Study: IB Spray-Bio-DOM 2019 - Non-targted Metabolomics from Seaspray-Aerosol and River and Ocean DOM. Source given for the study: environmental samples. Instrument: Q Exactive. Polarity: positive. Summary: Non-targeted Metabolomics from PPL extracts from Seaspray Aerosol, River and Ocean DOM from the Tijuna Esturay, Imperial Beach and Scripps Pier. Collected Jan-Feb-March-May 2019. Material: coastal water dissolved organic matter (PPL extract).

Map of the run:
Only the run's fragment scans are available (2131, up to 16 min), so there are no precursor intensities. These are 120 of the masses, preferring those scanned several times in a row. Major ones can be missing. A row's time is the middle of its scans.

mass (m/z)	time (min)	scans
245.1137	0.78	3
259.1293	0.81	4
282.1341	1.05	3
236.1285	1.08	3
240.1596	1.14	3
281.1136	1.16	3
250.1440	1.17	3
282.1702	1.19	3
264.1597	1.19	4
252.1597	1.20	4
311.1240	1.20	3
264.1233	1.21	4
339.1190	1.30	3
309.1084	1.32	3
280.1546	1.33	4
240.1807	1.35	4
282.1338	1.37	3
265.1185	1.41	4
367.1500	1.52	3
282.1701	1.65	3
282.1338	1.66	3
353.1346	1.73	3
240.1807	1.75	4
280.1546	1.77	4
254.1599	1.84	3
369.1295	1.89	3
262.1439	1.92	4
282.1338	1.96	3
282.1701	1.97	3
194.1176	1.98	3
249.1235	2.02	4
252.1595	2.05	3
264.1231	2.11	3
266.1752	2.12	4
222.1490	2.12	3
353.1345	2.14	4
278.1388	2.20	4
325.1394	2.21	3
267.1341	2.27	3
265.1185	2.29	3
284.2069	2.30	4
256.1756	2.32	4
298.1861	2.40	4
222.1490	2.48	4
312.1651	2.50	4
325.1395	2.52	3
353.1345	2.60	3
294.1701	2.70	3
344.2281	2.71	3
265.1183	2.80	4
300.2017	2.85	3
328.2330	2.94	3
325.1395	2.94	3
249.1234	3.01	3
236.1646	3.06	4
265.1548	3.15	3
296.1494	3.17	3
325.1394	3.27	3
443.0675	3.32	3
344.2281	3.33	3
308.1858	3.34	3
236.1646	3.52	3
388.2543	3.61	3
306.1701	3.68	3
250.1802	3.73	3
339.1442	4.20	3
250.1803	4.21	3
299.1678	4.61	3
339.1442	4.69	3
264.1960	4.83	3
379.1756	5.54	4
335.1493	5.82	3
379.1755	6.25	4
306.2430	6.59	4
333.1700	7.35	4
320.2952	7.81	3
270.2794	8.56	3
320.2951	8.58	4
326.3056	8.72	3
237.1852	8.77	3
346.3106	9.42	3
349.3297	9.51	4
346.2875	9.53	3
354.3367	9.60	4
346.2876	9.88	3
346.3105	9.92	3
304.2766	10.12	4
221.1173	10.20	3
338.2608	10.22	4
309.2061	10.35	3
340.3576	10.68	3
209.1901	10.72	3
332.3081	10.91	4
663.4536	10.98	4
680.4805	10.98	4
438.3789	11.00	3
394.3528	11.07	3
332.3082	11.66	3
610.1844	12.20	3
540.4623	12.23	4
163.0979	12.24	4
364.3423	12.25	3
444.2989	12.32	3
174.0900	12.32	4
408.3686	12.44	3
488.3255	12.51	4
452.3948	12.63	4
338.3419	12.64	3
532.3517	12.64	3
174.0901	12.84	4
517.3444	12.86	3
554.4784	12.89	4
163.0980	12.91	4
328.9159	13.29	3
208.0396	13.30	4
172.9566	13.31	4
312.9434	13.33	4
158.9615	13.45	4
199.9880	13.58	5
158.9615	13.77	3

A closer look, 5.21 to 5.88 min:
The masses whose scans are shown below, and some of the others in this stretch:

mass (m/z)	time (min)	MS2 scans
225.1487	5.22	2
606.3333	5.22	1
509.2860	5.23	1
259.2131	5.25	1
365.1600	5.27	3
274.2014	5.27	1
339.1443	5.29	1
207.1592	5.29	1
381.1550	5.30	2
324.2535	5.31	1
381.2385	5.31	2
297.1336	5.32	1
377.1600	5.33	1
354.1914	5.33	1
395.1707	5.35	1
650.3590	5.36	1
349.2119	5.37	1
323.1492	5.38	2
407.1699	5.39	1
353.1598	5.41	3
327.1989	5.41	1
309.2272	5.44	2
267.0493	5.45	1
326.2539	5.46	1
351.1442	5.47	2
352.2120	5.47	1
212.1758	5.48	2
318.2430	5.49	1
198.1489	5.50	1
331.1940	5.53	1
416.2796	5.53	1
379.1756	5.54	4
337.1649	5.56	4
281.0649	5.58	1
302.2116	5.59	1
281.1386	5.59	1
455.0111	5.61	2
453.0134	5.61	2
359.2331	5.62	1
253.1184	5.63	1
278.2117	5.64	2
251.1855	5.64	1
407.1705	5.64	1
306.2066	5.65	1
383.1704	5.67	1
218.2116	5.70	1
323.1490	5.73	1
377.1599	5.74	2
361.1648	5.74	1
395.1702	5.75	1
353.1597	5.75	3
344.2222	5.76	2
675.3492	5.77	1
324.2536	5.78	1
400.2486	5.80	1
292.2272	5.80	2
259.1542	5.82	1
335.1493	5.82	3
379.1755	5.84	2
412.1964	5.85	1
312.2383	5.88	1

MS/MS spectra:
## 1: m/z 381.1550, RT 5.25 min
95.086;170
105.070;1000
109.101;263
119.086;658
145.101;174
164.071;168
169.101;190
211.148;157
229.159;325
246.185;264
C19H25O8+; most likely C19H24O8 as [M+H]+. No structure assigned. (p = 0.90).
Annotated peaks: 229.159 = C16H21O+; 211.148 = C16H19+; 169.101 = C13H13+; 145.101 = C11H13+; 119.086 = C9H11+; 109.101 = C8H13+; 105.070 = C8H9+; 95.086 = C7H11+

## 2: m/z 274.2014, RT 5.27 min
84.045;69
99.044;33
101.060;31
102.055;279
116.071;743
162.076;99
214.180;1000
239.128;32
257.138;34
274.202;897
C14H28NO4+; most likely C14H27NO4 as [M+H]+. No structure assigned. (p = 0.99). Class: Carboxylic acids and derivatives.
Annotated peaks: 274.202 = C14H28NO4+ (precursor); 214.180 = C12H24NO2+ (loss of C2H4O2); 162.076 = C6H12NO4+; 116.071 = C5H10NO2+; 102.055 = C4H8NO2+; 84.045 = C4H6NO+
Candidates for C14H27NO4 [M+H]+, with the chance of each: 3-[2-carboxyethyl(octyl)amino]propanoic acid, CCCCCCCCN(CCC(=O)O)CCC(=O)O: 0.36; 3-[2-carboxyethyl(2-ethylhexyl)amino]propanoic acid, CCCCC(CC)CN(CCC(=O)O)CCC(=O)O: 0.18; none of these: 0.46

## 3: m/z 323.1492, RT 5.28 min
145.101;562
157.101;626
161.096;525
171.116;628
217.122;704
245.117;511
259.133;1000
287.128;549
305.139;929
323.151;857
C17H23O6+; most likely C17H22O6 as [M+H]+. No structure assigned. (p = 0.89).
Annotated peaks: 323.151 = C17H23O6+ (precursor); 305.139 = C17H21O5+ (loss of H2O); 287.128 = C17H19O4+ (loss of 2 H2O); 259.133 = C16H19O3+ (loss of CH2O2 + H2O); 245.117 = C15H17O3+ (loss of C2H6O3); 217.122 = C14H17O2+; 171.116 = C13H15+; 161.096 = C11H13O+; 157.101 = C12H13+; 145.101 = C11H13+

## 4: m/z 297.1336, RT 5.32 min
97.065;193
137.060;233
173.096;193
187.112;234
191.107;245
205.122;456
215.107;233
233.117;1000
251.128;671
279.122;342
C15H21O6+; most likely C15H20O6 as [M+H]+. No structure assigned. (p = 0.99).
Annotated peaks: 279.122 = C15H19O5+ (loss of H2O); 251.128 = C14H19O4+ (loss of CH2O2); 233.117 = C14H17O3+ (loss of CH2O2 + H2O); 215.107 = C14H15O2+; 205.122 = C13H17O2+ (loss of C2H4O4); 191.107 = C12H15O2+; 187.112 = C13H15O+; 173.096 = C12H13O+; 137.060 = C8H9O2+; 97.065 = C6H9O+

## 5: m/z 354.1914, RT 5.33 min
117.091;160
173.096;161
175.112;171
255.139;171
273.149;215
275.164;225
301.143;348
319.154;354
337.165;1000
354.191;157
Ion formula C18H28NO6+; adduct and structure open. (p = 1.00).
Annotated peaks: 354.191 = C18H28NO6+ (precursor); 337.165 = C18H25O6+ (loss of NH3); 319.154 = C18H23O5+ (loss of H2O + NH3); 301.143 = C18H21O4+ (loss of 2 H2O + NH3); 275.164 = C17H23O3+ (loss of CH5NO3); 273.149 = C17H21O3+; 255.139 = C17H19O2+; 175.112 = C12H15O+; 173.096 = C12H13O+; 117.091 = C6H13O2+

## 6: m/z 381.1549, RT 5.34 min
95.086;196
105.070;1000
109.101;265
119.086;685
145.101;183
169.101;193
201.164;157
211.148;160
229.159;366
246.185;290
C19H25O8+; most likely C19H24O8 as [M+H]+. No structure assigned. (p = 0.89).
Annotated peaks: 229.159 = C16H21O+; 211.148 = C16H19+; 201.164 = C15H21+; 169.101 = C13H13+; 145.101 = C11H13+; 119.086 = C9H11+; 109.101 = C8H13+; 105.070 = C8H9+; 95.086 = C7H11+

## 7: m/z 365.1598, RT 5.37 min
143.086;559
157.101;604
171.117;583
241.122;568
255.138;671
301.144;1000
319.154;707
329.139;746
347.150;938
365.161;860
C19H25O7+; most likely C19H24O7 as [M+H]+. No structure assigned. (p = 0.85).
Annotated peaks: 365.161 = C19H25O7+ (precursor); 347.150 = C19H23O6+ (loss of H2O); 329.139 = C19H21O5+ (loss of 2 H2O); 319.154 = C18H23O5+ (loss of CH2O2); 301.144 = C18H21O4+ (loss of CH2O2 + H2O); 255.138 = C17H19O2+; 241.122 = C16H17O2+; 171.117 = C13H15+; 157.101 = C12H13+; 143.086 = C11H11+

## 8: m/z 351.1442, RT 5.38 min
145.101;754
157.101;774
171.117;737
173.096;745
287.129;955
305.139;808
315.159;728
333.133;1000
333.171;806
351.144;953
C18H23O7+; most likely C18H22O7 as [M+H]+. No structure assigned. (p = 0.85).
Annotated peaks: 351.144 = C18H23O7+ (precursor); 333.133 = C18H21O6+ (loss of H2O); 305.139 = C17H21O5+ (loss of CH2O2); 287.129 = C17H19O4+ (loss of CH2O2 + H2O); 173.096 = C12H13O+; 171.117 = C13H15+; 157.101 = C12H13+; 145.101 = C11H13+

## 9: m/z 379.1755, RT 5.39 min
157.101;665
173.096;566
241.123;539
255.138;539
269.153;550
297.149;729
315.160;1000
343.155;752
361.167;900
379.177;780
C20H27O7+; most likely C20H26O7 as [M+H]+. No structure assigned. (p = 0.92).
Annotated peaks: 379.177 = C20H27O7+ (precursor); 343.155 = C20H23O5+ (loss of 2 H2O); 315.160 = C19H23O4+ (loss of CH2O2 + H2O); 297.149 = C19H21O3+; 269.153 = C18H21O2+; 255.138 = C17H19O2+; 241.123 = C16H17O2+; 173.096 = C12H13O+; 157.101 = C12H13+

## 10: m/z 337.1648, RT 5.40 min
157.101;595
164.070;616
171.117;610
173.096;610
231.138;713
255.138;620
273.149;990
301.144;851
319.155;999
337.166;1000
C18H25O6+; most likely C18H24O6 as [M+H]+. No structure assigned. (p = 0.95).
Annotated peaks: 337.166 = C18H25O6+ (precursor); 319.155 = C18H23O5+ (loss of H2O); 301.144 = C18H21O4+ (loss of 2 H2O); 273.149 = C17H21O3+ (loss of CH2O2 + H2O); 255.138 = C17H19O2+; 231.138 = C15H19O2+; 173.096 = C12H13O+; 171.117 = C13H15+; 157.101 = C12H13+

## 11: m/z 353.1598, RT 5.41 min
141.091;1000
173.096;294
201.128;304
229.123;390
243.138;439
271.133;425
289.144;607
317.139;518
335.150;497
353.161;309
C18H25O7+; most likely C18H24O7 as [M+H]+. No structure assigned. (p = 0.83).
Annotated peaks: 353.161 = C18H25O7+ (precursor); 335.150 = C18H23O6+ (loss of H2O); 317.139 = C18H21O5+ (loss of 2 H2O); 289.144 = C17H21O4+ (loss of CH2O2 + H2O); 271.133 = C17H19O3+; 243.138 = C16H19O2+; 229.123 = C15H17O2+; 201.128 = C14H17O+; 173.096 = C12H13O+; 141.091 = C8H13O2+
Candidates for C18H24O7 [M+H]+, with the chance of each: CC1C(=O)OC2CC34C5CC(C(C)(C)C)C3C(O)OC4(C(=O)O5)C21O: 0.08; CC1C2OC3=C(C(=O)OC3(C)O)C(=O)C1(C)C1CCCCC1(O)C2O: 0.03; C=C(C)C1C2OC(=O)C1C1(O)C3OC3C3(CCC(C)(O)O3)C1(C)C2O: 0.03; none of these: 0.86

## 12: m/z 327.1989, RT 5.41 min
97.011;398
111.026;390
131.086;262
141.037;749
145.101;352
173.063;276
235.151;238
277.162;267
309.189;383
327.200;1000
Ion formula C18H31O3S+; adduct and structure open. (p = 0.95).
Annotated peaks: 327.200 = C18H31O3S+ (precursor); 309.189 = C18H29O2S+ (loss of H2O); 277.162 = C17H25OS+; 235.151 = C15H23S+ (loss of C3H8O3); 173.063 = C8H13O2S+; 145.101 = C11H13+; 141.037 = C7H9OS+; 131.086 = C10H11+; 111.026 = C6H7S+; 97.011 = C5H5S+

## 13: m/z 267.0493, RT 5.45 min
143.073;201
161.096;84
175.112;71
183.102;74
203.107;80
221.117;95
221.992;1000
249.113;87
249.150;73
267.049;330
C12H16BrN2+; most likely C12H15BrN2 as [M+H]+. No structure assigned. (p = 0.97).
Annotated peaks: 267.049 = C12H16BrN2+ (precursor); 221.992 = C10H9BrN+ (loss of C2H7N); 143.073 = C10H9N+•

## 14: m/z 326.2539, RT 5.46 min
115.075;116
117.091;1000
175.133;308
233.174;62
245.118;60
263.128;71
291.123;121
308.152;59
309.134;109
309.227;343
C15H36NO6+; most likely C15H32O6 as [M+NH4]+. No structure assigned. (p = 0.98).
Annotated peaks: 309.227 = C15H33O6+ (loss of NH3); 233.174 = C12H25O4+; 175.133 = C9H19O3+; 117.091 = C6H13O2+; 115.075 = C6H11O2+

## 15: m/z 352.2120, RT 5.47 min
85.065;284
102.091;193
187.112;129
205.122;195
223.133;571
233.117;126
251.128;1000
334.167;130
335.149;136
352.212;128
Ion formula C19H30NO5+; adduct and structure open. (p = 1.00).
Annotated peaks: 352.212 = C19H30NO5+ (precursor); 251.128 = C14H19O4+; 233.117 = C14H17O3+; 223.133 = C13H19O3+; 205.122 = C13H17O2+; 187.112 = C13H15O+; 85.065 = C5H9O+

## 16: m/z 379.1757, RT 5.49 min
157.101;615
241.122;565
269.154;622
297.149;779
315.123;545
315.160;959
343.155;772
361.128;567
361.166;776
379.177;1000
C20H27O7+; most likely C20H26O7 as [M+H]+. No structure assigned. (p = 0.91).
Annotated peaks: 379.177 = C20H27O7+ (precursor); 343.155 = C20H23O5+ (loss of 2 H2O); 315.160 = C19H23O4+ (loss of CH2O2 + H2O); 315.123 = C18H19O5+; 297.149 = C19H21O3+; 269.154 = C18H21O2+; 241.122 = C16H17O2+; 157.101 = C12H13+

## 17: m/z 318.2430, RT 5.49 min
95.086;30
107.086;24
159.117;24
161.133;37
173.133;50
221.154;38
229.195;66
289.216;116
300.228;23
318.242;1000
Ion formula C20H32NO2+; adduct and structure open. (p = 0.99).
Annotated peaks: 318.242 = C20H32NO2+ (precursor); 289.216 = C19H29O2+ (loss of CH3N); 229.195 = C17H25+ (loss of C3H7NO2); 221.154 = C14H21O2+ (loss of C6H11N); 173.133 = C13H17+; 161.133 = C12H17+; 159.117 = C12H15+; 107.086 = C8H11+; 95.086 = C7H11+

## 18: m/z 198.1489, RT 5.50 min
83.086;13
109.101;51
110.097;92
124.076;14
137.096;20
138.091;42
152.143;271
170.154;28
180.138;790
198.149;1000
Ion formula C11H20NO2+; adduct and structure open. (p = 1.00).
Annotated peaks: 198.149 = C11H20NO2+ (precursor); 180.138 = C11H18NO+ (loss of H2O); 152.143 = C10H18N+ (loss of CH2O2); 138.091 = C8H12NO+ (loss of C3H8O); 110.097 = C7H12N+ (loss of C4H8O2); 109.101 = C8H13+ (loss of C3H7NO2)

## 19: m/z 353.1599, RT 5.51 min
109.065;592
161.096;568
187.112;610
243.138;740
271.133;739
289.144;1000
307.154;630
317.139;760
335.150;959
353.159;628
C18H25O7+; most likely C18H24O7 as [M+H]+. No structure assigned. (p = 0.86).
Annotated peaks: 353.159 = C18H25O7+ (precursor); 335.150 = C18H23O6+ (loss of H2O); 317.139 = C18H21O5+ (loss of 2 H2O); 307.154 = C17H23O5+ (loss of CH2O2); 289.144 = C17H21O4+ (loss of CH2O2 + H2O); 271.133 = C17H19O3+; 243.138 = C16H19O2+; 187.112 = C13H15O+; 161.096 = C11H13O+; 109.065 = C7H9O+

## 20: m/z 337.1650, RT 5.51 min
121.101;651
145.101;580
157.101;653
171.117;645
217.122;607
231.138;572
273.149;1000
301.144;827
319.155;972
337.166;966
C18H25O6+; most likely C18H24O6 as [M+H]+. No structure assigned. (p = 0.94).
Annotated peaks: 337.166 = C18H25O6+ (precursor); 319.155 = C18H23O5+ (loss of H2O); 301.144 = C18H21O4+ (loss of 2 H2O); 273.149 = C17H21O3+ (loss of CH2O2 + H2O); 231.138 = C15H19O2+; 217.122 = C14H17O2+; 171.117 = C13H15+; 157.101 = C12H13+; 145.101 = C11H13+; 121.101 = C9H13+

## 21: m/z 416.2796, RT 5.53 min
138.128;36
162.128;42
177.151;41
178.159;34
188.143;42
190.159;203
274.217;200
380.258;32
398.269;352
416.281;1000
C25H38NO4+; most likely C25H37NO4 as [M+H]+. No structure assigned. (p = 0.80).
Annotated peaks: 416.281 = C25H38NO4+ (precursor); 398.269 = C25H36NO3+ (loss of H2O); 380.258 = C25H34NO2+ (loss of 2 H2O); 274.217 = C18H28NO+; 190.159 = C13H20N+; 188.143 = C13H18N+; 178.159 = C12H20N+; 177.151 = C12H19N+•; 162.128 = C11H16N+; 138.128 = C9H16N+
Candidates for C25H37NO4 [M+H]+, with the chance of each: Phomacin C, CC1=CC2C=C(C)C(C)C3C(CC(C)C)NC(=O)C23C(=O)C=CC(O)CC(CO)C1: 0.09; Cytochrysin B, CC1=CC2C=C(C)C(C)C3C(CC(C)C)NC(=O)C23OC(=O)C=CC(O)CC(C)C1: 0.04; none of these: 0.87

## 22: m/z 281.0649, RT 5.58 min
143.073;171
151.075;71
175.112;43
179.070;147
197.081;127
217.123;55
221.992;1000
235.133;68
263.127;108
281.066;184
Ion formula C13H18BrN2+; adduct and structure open. (p = 0.99).
Annotated peaks: 281.066 = C13H18BrN2+ (precursor); 221.992 = C10H9BrN+ (loss of C3H9N); 143.073 = C10H9N+•
Candidates for C13H18BrN2 [M]+, with the chance of each: 2-(5-bromo-1H-indol-3-yl)ethyl-trimethylazanium, C[N+](C)(C)CCc1c[nH]c2ccc(Br)cc12: 0.07; C[N+](C)(C)CCc1c[nH]c2cc(Br)ccc12 (in silico): 0.06; none of these: 0.87

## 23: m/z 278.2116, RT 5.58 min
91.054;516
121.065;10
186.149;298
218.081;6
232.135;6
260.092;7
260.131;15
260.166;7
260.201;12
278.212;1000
C17H28NO2+; most likely C17H28NO2 as [M]+. No structure assigned. (p = 0.91).
Annotated peaks: 278.212 = C17H28NO2+ (precursor); 186.149 = C10H20NO2+ (loss of C7H8); 91.054 = C7H7+
Candidates, with the chance of each: C[N+](C)(CCCCCCCC(=O)O)Cc1ccccc1 as [M]+ (in silico): 0.18; 10-(benzylamino)decanoic acid, O=C(O)CCCCCCCCCNCc1ccccc1 as [M+H]+: 0.04; none of these: 0.78

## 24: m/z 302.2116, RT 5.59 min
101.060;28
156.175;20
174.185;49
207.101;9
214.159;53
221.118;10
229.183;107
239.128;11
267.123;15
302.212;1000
Ion formula C19H28NO2+; adduct and structure open. (p = 0.93).
Annotated peaks: 302.212 = C19H28NO2+ (precursor); 229.183 = C16H23N+•; 214.159 = C15H20N+ (loss of C4H8O2); 156.175 = C10H22N+; 101.060 = C5H9O2+

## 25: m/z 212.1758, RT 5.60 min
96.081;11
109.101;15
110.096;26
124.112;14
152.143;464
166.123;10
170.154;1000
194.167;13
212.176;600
C11H22N3O+; most likely C11H21N3O as [M+H]+. No structure assigned. (p = 0.82).
Annotated peaks: 212.176 = C11H22N3O+ (precursor); 170.154 = C10H20NO+ (loss of CH2N2); 152.143 = C10H18N+ (loss of CH4N2O)

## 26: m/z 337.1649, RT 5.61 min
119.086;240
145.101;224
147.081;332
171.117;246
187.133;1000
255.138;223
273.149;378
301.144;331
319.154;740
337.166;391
C18H25O6+; most likely C18H24O6 as [M+H]+. No structure assigned. (p = 0.87).
Annotated peaks: 337.166 = C18H25O6+ (precursor); 319.154 = C18H23O5+ (loss of H2O); 301.144 = C18H21O4+ (loss of 2 H2O); 273.149 = C17H21O3+ (loss of CH2O2 + H2O); 255.138 = C17H19O2+; 187.133 = C10H19O3+; 171.117 = C13H15+; 147.081 = C10H11O+; 145.101 = C11H13+; 119.086 = C9H11+

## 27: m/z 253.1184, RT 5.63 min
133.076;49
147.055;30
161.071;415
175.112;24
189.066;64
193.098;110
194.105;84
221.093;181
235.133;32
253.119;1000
C12H17N2O4+; most likely C12H16N2O4 as [M+H]+. No structure assigned. (p = 0.98).
Annotated peaks: 253.119 = C12H17N2O4+ (precursor); 221.093 = C11H13N2O3+ (loss of CH4O); 194.105 = C10H14N2O2+•; 193.098 = C10H13N2O2+ (loss of C2H4O2); 189.066 = C10H9N2O2+; 161.071 = C9H9N2O+ (loss of C3H8O3); 147.055 = C8H7N2O+; 133.076 = C8H9N2+
Candidates for C12H16N2O4 [M+H]+, with the chance of each: methyl 3-[5-(3-methoxy-3-oxopropyl)pyrazin-2-yl]propanoate, COC(=O)CCc1cnc(CCC(=O)OC)cn1: 0.11; none of these: 0.89

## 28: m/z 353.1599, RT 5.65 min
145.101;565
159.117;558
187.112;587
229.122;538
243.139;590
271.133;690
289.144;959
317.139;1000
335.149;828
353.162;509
Level 3: related to the [M+H]+ ion of Verrucarol, CC1=CC2OC3CC(O)C(C)(C2(CO)CC1)C31CO1, with +C3H2O3 (+86.0004 Da). That gives C18H24O7 ([M+H]+). The scaffold is a hypothesis.
Annotated peaks: 353.162 = C18H25O7+ (precursor); 335.149 = C18H23O6+ (loss of H2O); 317.139 = C18H21O5+ (loss of 2 H2O); 289.144 = C17H21O4+ (loss of CH2O2 + H2O); 271.133 = C17H19O3+; 187.112 = C13H15O+; 159.117 = C12H15+; 145.101 = C11H13+

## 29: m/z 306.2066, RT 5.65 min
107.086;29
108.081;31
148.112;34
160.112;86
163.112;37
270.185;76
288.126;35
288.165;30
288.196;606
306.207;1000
C18H28NO3+; most likely C18H27NO3 as [M+H]+. No structure assigned. (p = 0.86).
Annotated peaks: 306.207 = C18H28NO3+ (precursor); 288.196 = C18H26NO2+ (loss of H2O); 270.185 = C18H24NO+ (loss of 2 H2O); 163.112 = C11H15O+; 160.112 = C11H14N+; 148.112 = C10H14N+; 108.081 = C7H10N+; 107.086 = C8H11+

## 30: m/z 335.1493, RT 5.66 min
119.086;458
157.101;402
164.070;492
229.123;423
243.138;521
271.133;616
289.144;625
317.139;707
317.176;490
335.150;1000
Ion formula C18H23O6+; adduct and structure open. (p = 1.00).
Annotated peaks: 335.150 = C18H23O6+ (precursor); 317.139 = C18H21O5+ (loss of H2O); 289.144 = C17H21O4+ (loss of CH2O2); 271.133 = C17H19O3+ (loss of CH2O2 + H2O); 243.138 = C16H19O2+ (loss of C2H4O4); 229.123 = C15H17O2+; 157.101 = C12H13+; 119.086 = C9H11+

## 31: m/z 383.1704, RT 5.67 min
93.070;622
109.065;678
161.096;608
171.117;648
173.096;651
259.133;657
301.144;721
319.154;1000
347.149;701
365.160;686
C19H27O8+; most likely C19H26O8 as [M+H]+. No structure assigned. (p = 0.93).
Annotated peaks: 365.160 = C19H25O7+ (loss of H2O); 347.149 = C19H23O6+ (loss of 2 H2O); 319.154 = C18H23O5+ (loss of CH2O2 + H2O); 301.144 = C18H21O4+; 259.133 = C16H19O3+; 173.096 = C12H13O+; 171.117 = C13H15+; 161.096 = C11H13O+; 109.065 = C7H9O+; 93.070 = C7H9+

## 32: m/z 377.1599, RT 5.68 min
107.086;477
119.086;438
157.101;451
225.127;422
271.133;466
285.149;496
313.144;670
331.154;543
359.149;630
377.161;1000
Ion formula C20H25O7+; adduct and structure open. (p = 1.00).
Annotated peaks: 377.161 = C20H25O7+ (precursor); 359.149 = C20H23O6+ (loss of H2O); 331.154 = C19H23O5+ (loss of CH2O2); 313.144 = C19H21O4+ (loss of CH2O2 + H2O); 285.149 = C18H21O3+ (loss of C2H4O4); 271.133 = C17H19O3+; 225.127 = C16H17O+; 157.101 = C12H13+; 119.086 = C9H11+; 107.086 = C8H11+

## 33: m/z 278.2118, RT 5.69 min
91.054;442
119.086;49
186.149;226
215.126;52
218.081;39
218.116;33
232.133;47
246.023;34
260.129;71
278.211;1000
Ion formula C17H28NO2+; adduct and structure open. (p = 0.99).
Annotated peaks: 278.211 = C17H28NO2+ (precursor); 186.149 = C10H20NO2+ (loss of C7H8); 119.086 = C9H11+; 91.054 = C7H7+
Candidates, with the chance of each: C[N+](C)(CCCCCCCC(=O)O)Cc1ccccc1 as [M]+ (in silico): 0.11; 10-(benzylamino)decanoic acid, O=C(O)CCCCCCCCCNCc1ccccc1 as [M+H]+: 0.05; none of these: 0.84

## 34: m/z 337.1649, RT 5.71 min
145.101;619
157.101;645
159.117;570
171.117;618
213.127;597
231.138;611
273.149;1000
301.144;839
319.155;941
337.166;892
C18H25O6+; most likely C18H24O6 as [M+H]+. No structure assigned. (p = 0.95).
Annotated peaks: 337.166 = C18H25O6+ (precursor); 319.155 = C18H23O5+ (loss of H2O); 301.144 = C18H21O4+ (loss of 2 H2O); 273.149 = C17H21O3+ (loss of CH2O2 + H2O); 231.138 = C15H19O2+; 213.127 = C15H17O+; 171.117 = C13H15+; 159.117 = C12H15+; 157.101 = C12H13+; 145.101 = C11H13+

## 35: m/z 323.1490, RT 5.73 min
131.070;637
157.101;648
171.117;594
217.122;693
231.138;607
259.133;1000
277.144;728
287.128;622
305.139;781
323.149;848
C17H23O6+; most likely C17H22O6 as [M+H]+. No structure assigned. (p = 0.89).
Annotated peaks: 323.149 = C17H23O6+ (precursor); 305.139 = C17H21O5+ (loss of H2O); 287.128 = C17H19O4+ (loss of 2 H2O); 277.144 = C16H21O4+ (loss of CH2O2); 259.133 = C16H19O3+ (loss of CH2O2 + H2O); 231.138 = C15H19O2+ (loss of C2H4O4); 217.122 = C14H17O2+; 171.117 = C13H15+; 157.101 = C12H13+; 131.070 = C6H11O3+

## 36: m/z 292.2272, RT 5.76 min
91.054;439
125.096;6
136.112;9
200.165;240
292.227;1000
C18H30NO2+; most likely C18H30NO2 as [M]+. No structure assigned. (p = 0.94). Class: Benzene and substituted derivatives.
Annotated peaks: 292.227 = C18H30NO2+ (precursor); 200.165 = C11H22NO2+ (loss of C7H8); 91.054 = C7H7+
Candidates for C18H30NO2 [M]+, with the chance of each: C[N+](C)(CCCCCCCCC(=O)O)Cc1ccccc1 (in silico): 0.21; none of these: 0.79

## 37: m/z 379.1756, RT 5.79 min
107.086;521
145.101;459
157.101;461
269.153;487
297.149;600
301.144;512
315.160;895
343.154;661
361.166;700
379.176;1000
C20H27O7+; most likely C20H26O7 as [M+H]+. No structure assigned. (p = 0.94).
Annotated peaks: 379.176 = C20H27O7+ (precursor); 361.166 = C20H25O6+ (loss of H2O); 343.154 = C20H23O5+ (loss of 2 H2O); 315.160 = C19H23O4+ (loss of CH2O2 + H2O); 301.144 = C18H21O4+ (loss of C2H6O3); 297.149 = C19H21O3+; 269.153 = C18H21O2+; 157.101 = C12H13+; 145.101 = C11H13+; 107.086 = C8H11+

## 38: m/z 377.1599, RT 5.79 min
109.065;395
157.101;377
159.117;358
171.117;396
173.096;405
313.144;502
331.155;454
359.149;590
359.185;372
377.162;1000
Ion formula C20H25O7+; adduct and structure open. (p = 1.00).
Annotated peaks: 377.162 = C20H25O7+ (precursor); 359.149 = C20H23O6+ (loss of H2O); 331.155 = C19H23O5+ (loss of CH2O2); 313.144 = C19H21O4+ (loss of CH2O2 + H2O); 173.096 = C12H13O+; 171.117 = C13H15+; 159.117 = C12H15+; 157.101 = C12H13+; 109.065 = C7H9O+

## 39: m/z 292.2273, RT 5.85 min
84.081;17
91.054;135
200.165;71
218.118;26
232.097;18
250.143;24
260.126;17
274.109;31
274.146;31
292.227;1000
Ion formula C18H30NO2+; adduct and structure open. (p = 0.99).
Annotated peaks: 292.227 = C18H30NO2+ (precursor); 200.165 = C11H22NO2+ (loss of C7H8); 91.054 = C7H7+; 84.081 = C5H10N+
Candidates for C18H30NO2 [M]+, with the chance of each: C[N+](C)(CCCCCCCCC(=O)O)Cc1ccccc1 (in silico): 0.08; COC(=O)CCCCCCC[N+](C)(C)Cc1ccccc1 (in silico): 0.04; none of these: 0.88

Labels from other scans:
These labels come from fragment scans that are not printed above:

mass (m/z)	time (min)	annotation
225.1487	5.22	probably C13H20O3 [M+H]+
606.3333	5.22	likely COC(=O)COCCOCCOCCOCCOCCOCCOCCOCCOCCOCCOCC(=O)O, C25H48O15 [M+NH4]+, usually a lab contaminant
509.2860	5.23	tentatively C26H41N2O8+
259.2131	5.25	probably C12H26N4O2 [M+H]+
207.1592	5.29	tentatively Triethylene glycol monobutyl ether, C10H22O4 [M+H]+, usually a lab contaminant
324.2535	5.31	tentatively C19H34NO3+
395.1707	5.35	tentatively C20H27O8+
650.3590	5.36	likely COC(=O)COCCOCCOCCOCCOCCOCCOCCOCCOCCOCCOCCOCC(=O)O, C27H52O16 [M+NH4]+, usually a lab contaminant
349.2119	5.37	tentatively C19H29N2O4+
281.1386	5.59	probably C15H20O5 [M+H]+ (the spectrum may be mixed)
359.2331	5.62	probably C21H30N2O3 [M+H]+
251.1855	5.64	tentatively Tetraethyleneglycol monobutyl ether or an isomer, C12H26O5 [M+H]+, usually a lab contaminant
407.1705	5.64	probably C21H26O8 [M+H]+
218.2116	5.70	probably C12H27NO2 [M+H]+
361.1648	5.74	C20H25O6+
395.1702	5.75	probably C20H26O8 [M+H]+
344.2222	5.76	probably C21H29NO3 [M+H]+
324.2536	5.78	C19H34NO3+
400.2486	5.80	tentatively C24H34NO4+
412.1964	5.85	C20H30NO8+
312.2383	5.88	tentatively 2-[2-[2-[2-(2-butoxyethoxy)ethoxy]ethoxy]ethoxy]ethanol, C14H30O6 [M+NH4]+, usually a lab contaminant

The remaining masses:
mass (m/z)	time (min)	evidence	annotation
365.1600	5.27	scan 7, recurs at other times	probably C19H24O7 [M+H]+ (perhaps background, or a peak's tail)
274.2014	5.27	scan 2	probably C14H27NO4 [M+H]+
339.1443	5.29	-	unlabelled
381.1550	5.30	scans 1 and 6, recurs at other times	probably C19H24O8 [M+H]+ (perhaps background, or a peak's tail)
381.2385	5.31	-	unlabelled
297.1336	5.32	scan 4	probably C15H20O6 [M+H]+
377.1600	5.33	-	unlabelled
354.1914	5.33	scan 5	C18H28NO6+
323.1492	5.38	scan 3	probably C17H22O6 [M+H]+
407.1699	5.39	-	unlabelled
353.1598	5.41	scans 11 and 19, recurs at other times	probably C18H24O7 [M+H]+ (perhaps background, or a peak's tail)
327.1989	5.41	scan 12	C18H31O3S+
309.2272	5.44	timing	probably [M+H]+ of the molecule that gives 326.2539 (C15H32O6)
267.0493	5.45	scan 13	probably C12H15BrN2 [M+H]+
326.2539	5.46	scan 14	probably C15H32O6 [M+NH4]+
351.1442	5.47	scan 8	probably C18H22O7 [M+H]+
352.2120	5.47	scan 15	C19H30NO5+
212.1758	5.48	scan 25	probably C11H21N3O [M+H]+
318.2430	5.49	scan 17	C20H32NO2+
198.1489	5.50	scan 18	C11H20NO2+
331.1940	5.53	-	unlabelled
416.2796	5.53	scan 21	probably C25H37NO4 [M+H]+
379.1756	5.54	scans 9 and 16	probably C20H26O7 [M+H]+
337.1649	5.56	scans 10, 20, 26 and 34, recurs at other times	probably C18H24O6 [M+H]+ (perhaps background, or a peak's tail)
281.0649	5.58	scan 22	C13H18BrN2+
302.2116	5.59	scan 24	C19H28NO2+
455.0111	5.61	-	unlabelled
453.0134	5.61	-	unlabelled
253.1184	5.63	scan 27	probably C12H16N2O4 [M+H]+
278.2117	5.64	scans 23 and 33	probably C17H28NO2 [M]+
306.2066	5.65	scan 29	probably C18H27NO3 [M+H]+
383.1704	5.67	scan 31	probably C19H26O8 [M+H]+
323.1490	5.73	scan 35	probably C17H22O6 [M+H]+
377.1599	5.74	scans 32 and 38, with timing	probably [M+H-H2O]+ of the molecule that gives 395.1702 (C20H26O8)
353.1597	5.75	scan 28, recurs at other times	probably C18H24O7 [M+H]+ (perhaps background, or a peak's tail)
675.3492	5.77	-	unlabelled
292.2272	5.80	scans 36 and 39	probably C18H30NO2 [M]+
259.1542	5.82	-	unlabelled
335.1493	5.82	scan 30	C18H23O6+
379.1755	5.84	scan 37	probably C20H26O7 [M+H]+

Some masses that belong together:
- At 5.46 min, 2 masses probably come from one molecule, C15H32O6: 326.2539 [M+NH4]+ and 309.2272 [M+H]+.
- At 5.75 min, 2 masses probably come from one molecule, C20H26O8: 395.1702 [M+H]+ and 377.1599 [M+H-H2O]+.